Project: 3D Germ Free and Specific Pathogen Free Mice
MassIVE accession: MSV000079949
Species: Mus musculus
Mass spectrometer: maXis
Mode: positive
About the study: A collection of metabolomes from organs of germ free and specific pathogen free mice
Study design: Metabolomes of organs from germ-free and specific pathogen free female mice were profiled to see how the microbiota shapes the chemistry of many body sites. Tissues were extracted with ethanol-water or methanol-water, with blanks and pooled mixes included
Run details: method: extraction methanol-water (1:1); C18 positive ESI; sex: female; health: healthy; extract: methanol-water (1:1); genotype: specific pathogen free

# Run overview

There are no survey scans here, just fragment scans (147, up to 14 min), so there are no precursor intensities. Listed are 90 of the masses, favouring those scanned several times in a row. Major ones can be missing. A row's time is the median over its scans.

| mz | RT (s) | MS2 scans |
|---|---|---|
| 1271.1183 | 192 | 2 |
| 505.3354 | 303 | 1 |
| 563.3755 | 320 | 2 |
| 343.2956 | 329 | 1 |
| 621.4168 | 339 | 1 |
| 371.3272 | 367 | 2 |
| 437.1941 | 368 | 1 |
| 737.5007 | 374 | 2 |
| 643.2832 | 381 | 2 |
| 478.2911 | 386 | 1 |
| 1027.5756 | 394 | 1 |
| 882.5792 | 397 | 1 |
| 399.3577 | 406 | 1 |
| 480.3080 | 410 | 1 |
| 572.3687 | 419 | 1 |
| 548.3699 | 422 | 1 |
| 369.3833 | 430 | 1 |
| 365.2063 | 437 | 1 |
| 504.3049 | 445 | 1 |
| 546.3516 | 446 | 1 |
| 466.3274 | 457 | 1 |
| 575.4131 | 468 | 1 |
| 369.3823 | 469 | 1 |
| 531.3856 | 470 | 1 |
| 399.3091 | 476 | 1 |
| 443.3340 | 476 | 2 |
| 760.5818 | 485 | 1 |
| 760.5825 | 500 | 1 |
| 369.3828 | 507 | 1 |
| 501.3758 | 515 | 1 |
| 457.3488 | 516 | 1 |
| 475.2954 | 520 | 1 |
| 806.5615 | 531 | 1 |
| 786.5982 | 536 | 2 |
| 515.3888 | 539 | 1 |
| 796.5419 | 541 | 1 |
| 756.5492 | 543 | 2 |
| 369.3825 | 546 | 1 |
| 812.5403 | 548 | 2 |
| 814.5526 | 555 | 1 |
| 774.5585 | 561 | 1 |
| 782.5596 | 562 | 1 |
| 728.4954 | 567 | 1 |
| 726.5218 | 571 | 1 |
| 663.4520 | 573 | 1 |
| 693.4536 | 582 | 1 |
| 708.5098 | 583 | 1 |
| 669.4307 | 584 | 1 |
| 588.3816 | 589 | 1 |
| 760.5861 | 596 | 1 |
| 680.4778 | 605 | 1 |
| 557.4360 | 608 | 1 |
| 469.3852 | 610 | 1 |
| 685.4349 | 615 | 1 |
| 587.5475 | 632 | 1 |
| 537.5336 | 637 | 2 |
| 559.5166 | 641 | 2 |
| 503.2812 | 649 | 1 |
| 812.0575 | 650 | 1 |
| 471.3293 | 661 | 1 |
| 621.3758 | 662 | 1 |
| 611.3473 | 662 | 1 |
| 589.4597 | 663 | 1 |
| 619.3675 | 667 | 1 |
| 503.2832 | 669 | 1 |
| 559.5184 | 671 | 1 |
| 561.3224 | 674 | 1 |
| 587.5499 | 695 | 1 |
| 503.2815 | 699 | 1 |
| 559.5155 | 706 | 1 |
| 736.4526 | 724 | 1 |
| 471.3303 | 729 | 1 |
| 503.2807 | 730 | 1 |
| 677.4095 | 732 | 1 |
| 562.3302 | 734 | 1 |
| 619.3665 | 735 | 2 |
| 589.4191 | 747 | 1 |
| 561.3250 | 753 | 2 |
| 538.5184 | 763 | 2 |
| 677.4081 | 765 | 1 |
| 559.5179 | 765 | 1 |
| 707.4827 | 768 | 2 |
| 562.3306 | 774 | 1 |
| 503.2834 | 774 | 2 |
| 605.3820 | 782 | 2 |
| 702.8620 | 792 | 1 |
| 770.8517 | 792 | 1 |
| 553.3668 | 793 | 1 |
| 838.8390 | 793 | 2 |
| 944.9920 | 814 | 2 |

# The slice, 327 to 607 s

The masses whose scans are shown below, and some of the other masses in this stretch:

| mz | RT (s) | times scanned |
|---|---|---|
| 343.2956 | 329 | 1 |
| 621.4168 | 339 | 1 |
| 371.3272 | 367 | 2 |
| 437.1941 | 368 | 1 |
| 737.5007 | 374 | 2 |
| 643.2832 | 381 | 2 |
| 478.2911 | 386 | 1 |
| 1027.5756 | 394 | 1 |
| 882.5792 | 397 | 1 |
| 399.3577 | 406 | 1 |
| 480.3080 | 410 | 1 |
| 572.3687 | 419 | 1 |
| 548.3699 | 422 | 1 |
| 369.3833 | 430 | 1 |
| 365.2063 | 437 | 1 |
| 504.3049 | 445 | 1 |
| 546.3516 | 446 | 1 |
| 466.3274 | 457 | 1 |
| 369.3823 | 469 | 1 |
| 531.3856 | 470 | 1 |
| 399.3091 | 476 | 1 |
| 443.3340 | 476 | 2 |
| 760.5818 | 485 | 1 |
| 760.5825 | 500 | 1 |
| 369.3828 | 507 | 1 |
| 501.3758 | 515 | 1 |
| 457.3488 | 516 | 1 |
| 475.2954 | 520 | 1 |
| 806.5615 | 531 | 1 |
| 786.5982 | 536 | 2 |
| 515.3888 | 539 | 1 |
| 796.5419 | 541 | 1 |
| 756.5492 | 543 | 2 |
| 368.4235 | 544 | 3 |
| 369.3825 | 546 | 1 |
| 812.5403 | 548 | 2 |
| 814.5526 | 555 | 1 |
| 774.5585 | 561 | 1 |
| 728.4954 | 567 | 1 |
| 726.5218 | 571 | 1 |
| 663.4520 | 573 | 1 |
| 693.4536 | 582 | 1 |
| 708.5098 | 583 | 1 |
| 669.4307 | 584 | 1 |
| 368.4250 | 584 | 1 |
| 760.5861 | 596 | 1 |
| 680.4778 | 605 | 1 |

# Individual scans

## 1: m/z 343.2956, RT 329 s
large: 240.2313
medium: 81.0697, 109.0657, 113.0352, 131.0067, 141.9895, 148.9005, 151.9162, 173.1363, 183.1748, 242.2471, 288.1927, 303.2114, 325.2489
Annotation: Composition C19H39N2O3+; not identified further. Much of the strong signal is not assigned to this ion.

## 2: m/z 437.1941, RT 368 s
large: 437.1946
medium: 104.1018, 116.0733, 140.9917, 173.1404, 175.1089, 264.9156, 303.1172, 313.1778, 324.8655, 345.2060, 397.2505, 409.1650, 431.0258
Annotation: Tentative composition C24H30NaO6+. This scan alone may not settle the call.

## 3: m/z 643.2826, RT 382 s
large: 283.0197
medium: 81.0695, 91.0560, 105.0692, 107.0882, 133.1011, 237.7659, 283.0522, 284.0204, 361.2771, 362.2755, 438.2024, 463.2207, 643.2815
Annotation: Tentatively the lipid LPI 20:4 (C29H49O12P, [M+Na]+). This scan alone may not settle the call. Confidence 0.69.
Peak formulas, by exact mass: 81.0695 C6H9+; 105.0692 C8H9+; 133.1011 C10H13+; 463.2207 C23H37NaO6P+; 643.2815 precursor

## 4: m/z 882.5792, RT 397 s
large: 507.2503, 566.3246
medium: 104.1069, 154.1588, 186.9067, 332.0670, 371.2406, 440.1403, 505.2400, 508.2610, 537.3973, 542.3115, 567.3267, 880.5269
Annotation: Small ions: 154.1588 C10H20N+, 104.1069 C5H14NO+.

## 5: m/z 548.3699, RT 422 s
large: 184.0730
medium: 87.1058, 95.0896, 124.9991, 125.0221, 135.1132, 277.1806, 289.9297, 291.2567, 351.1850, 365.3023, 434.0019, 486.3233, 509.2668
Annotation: Ion C28H55NO7P+, likely [M+H]+ of C28H54NO7P; structure open.

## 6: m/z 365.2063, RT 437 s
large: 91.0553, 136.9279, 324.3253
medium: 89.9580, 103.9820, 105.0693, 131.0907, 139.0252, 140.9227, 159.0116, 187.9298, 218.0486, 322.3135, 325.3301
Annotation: Small ions: 105.0693 C8H9+.

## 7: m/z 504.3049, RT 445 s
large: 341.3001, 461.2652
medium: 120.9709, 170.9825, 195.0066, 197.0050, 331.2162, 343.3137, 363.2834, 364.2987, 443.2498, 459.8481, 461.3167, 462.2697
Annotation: Tentatively the lipid LPE 18:0 (C23H48NO7P, [M+Na]+). Confidence 0.64.
Peak formulas, by exact mass: 364.2987 C19H43NO3P+; 461.2652 C21H43NaO7P+

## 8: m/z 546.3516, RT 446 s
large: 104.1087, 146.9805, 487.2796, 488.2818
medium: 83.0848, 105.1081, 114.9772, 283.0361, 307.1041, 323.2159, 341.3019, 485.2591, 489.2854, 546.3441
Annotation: Likely the lipid LPC 18:0 (C26H54NO7P, [M+Na]+).

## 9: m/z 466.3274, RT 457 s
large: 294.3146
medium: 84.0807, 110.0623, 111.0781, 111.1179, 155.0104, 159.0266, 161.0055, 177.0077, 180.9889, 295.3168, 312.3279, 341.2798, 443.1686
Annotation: Tentatively the lipid LPE O-18:1 (C23H48NO6P, [M+H]+).

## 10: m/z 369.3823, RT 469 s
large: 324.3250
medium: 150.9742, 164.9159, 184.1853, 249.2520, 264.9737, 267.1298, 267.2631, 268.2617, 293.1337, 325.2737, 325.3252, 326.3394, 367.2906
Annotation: Tentative composition C23H49N2O+. Confidence 0.61.
Candidates for C23H48N2O [M+H]+, with the chance of each: Stearamidopropyl dimethylamine, CCCCCCCCCCCCCCCCCC(=O)NCCCN(C)C: 0.39; N-[3-(dimethylamino)propyl]-16-methylheptadecanamide, CC(C)CCCCCCCCCCCCCCC(=O)NCCCN(C)C: 0.07; not listed: 0.54
Peak formulas, by exact mass: 324.3250 C21H42NO+

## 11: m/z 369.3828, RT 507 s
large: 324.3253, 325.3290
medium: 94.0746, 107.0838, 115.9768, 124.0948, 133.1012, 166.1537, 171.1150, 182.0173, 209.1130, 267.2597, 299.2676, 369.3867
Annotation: Tentative composition C23H49N2O+.

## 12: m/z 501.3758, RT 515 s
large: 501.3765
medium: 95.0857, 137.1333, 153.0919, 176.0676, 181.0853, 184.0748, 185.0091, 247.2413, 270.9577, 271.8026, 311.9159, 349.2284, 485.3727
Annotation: Small ions: 153.0919 C9H13O2+, 137.1333 C10H17+, 95.0857 C7H11+.

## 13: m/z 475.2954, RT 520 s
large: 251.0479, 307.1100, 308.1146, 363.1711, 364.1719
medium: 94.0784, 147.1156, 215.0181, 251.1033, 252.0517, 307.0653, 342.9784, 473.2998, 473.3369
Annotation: Tentative composition C28H44O4P+. Confidence 0.70. Class: Organic phosphoric acids and derivatives.
Candidates for C28H43O4P [M+H]+, with the chance of each: CC(C)(C)CC(C)(C)c1ccc(OP(=O)(O)Oc2ccc(C(C)(C)CC(C)(C)C)cc2)cc1: 0.29; bis(2,4-ditert-butylphenyl) hydrogen phosphate, CC(C)(C)c1ccc(OP(=O)(O)Oc2ccc(C(C)(C)C)cc2C(C)(C)C)c(C(C)(C)C)c1: 0.09; not listed: 0.62
Peak formulas, by exact mass: 307.1100 C16H20O4P+; 363.1711 C20H28O4P+

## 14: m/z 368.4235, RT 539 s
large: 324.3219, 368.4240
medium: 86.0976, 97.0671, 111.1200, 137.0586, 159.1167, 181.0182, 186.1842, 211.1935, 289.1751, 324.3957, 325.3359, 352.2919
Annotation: Tentative composition C25H54N+. This scan alone may not settle the call. Much of the strong signal is not assigned to this ion.

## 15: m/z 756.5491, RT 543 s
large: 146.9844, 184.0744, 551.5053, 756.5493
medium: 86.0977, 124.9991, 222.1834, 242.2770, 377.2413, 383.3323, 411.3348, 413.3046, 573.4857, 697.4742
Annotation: Tentatively the lipid PC 34:3 (C42H78NO8P, [M+H]+). This scan alone may not settle the call. Confidence 0.66.
Peak formulas, by exact mass: 124.9991 C2H6O4P+; 146.9844 C4H4O4P+; 184.0744 C5H15NO4P+; 383.3323 C27H43O+; 551.5053 C35H67O4+; 573.4857 C37H65O4+; 756.5493 precursor

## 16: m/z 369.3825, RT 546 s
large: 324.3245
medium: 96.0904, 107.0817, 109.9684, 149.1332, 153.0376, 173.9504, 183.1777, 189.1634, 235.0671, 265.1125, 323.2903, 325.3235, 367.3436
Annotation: Tentative composition C23H49N2O+.

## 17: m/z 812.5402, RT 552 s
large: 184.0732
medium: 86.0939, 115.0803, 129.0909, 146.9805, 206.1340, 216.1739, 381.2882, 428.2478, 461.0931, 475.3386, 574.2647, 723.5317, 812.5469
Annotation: Tentative composition C44H79NO10P+. Confidence 0.78. Class: Glycerophospholipids.
Peak formulas, by exact mass: 129.0909 C7H13O2+; 146.9805 C3HNO6+•; 184.0732 C5H15NO4P+; 216.1739 C15H22N+; 381.2882 C22H39NO4+•; 723.5317 C42H76O7P+; 812.5469 precursor

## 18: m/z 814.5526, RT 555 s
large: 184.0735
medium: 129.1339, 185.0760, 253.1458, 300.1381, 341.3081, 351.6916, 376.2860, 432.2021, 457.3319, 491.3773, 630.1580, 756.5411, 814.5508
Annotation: Tentative composition C44H81NO10P+. This scan alone may not settle the call. Confidence 0.61.
Peak formulas, by exact mass: 184.0735 C5H15NO4P+; 300.1381 C21H18NO+; 341.3081 C24H39N+•; 376.2860 C23H38NO3+; 432.2021 C23H30NO7+; 457.3319 C29H45O4+; 814.5508 precursor

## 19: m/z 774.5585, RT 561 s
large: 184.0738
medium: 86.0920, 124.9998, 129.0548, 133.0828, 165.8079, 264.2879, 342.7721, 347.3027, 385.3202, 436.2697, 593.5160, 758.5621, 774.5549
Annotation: Tentatively the lipid PC 34:2;O (C42H80NO9P, [M+H]+). This scan alone may not settle the call. Confidence 0.64.
Peak formulas, by exact mass: 124.9998 C2H6O4P+; 129.0548 C6H9O3+; 184.0738 C5H15NO4P+; 593.5160 C37H69O5+

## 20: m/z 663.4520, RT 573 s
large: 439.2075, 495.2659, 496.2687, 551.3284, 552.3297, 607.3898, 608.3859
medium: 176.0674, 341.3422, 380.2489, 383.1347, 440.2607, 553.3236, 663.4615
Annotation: Likely Tris(2,4-di-tert-butylphenyl)phosphate, CC(C)(C)c1ccc(OP(=O)(Oc2ccc(C(C)(C)C)cc2C(C)(C)C)Oc2ccc(C(C)(C)C)cc2C(C)(C)C)c(C(C)(C)C)c1 (C42H63O4P, [M+H]+). Much of the strong signal is not assigned to this ion.

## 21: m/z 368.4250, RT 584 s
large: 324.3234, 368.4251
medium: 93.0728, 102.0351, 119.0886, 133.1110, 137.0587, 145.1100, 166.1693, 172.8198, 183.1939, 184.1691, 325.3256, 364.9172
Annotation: Tentative composition C25H54N+. This scan alone may not settle the call.

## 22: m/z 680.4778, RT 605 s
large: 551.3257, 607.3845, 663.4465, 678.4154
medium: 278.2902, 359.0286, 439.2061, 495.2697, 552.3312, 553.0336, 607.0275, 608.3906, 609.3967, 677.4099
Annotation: Tentative composition C42H67NO4P+.

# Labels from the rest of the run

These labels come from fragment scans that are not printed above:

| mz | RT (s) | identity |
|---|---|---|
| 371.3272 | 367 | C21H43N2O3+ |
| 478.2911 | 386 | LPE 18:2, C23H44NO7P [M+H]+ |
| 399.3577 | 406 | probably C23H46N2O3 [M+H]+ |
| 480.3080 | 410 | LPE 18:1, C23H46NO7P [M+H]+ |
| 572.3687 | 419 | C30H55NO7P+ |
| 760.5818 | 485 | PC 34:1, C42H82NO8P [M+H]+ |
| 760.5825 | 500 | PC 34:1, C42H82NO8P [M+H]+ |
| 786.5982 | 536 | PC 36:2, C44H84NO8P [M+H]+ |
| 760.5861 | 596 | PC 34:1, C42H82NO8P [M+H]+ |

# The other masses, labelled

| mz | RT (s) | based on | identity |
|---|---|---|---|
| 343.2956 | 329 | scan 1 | probably C19H39N2O3+ (the spectrum may be mixed) |
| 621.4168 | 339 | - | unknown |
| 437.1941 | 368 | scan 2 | tentatively C24H30NaO6+ |
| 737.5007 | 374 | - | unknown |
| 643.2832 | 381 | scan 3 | tentatively LPI 20:4, C29H49O12P [M+Na]+ |
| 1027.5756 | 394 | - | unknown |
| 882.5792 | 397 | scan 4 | unknown |
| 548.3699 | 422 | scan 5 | probably C28H54NO7P [M+H]+ |
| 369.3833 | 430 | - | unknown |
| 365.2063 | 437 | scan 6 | unknown |
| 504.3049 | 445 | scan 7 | tentatively LPE 18:0, C23H48NO7P [M+Na]+ |
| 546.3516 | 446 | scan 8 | likely LPC 18:0, C26H54NO7P [M+Na]+ |
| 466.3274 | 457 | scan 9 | tentatively LPE O-18:1, C23H48NO6P [M+H]+ |
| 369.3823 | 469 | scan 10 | tentatively C23H49N2O+ |
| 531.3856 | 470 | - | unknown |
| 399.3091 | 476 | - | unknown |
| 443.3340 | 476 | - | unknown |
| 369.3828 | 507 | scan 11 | tentatively C23H49N2O+ |
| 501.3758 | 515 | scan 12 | unknown |
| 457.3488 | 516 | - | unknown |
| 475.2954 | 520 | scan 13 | tentatively C28H44O4P+ |
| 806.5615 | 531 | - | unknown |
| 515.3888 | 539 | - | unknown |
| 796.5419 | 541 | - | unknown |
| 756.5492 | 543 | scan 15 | tentatively PC 34:3, C42H78NO8P [M+H]+ |
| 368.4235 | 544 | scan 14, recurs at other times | tentatively C25H54N+ (the spectrum may be mixed) (perhaps background, or a peak's tail) |
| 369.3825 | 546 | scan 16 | tentatively C23H49N2O+ |
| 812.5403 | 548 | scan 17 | tentatively C44H79NO10P+ |
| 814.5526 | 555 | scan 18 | tentatively C44H81NO10P+ |
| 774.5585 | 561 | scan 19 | tentatively PC 34:2;O, C42H80NO9P [M+H]+ |
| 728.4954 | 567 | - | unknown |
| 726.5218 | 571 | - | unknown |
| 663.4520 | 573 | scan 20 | likely Tris(2,4-di-tert-butylphenyl)phosphate, C42H63O4P [M+H]+ (the spectrum may be mixed), usually a lab contaminant |
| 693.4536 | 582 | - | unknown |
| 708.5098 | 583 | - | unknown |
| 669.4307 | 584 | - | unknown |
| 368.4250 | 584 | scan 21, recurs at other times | tentatively C25H54N+ (perhaps background, or a peak's tail) |
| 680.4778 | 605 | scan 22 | tentatively C42H67NO4P+ |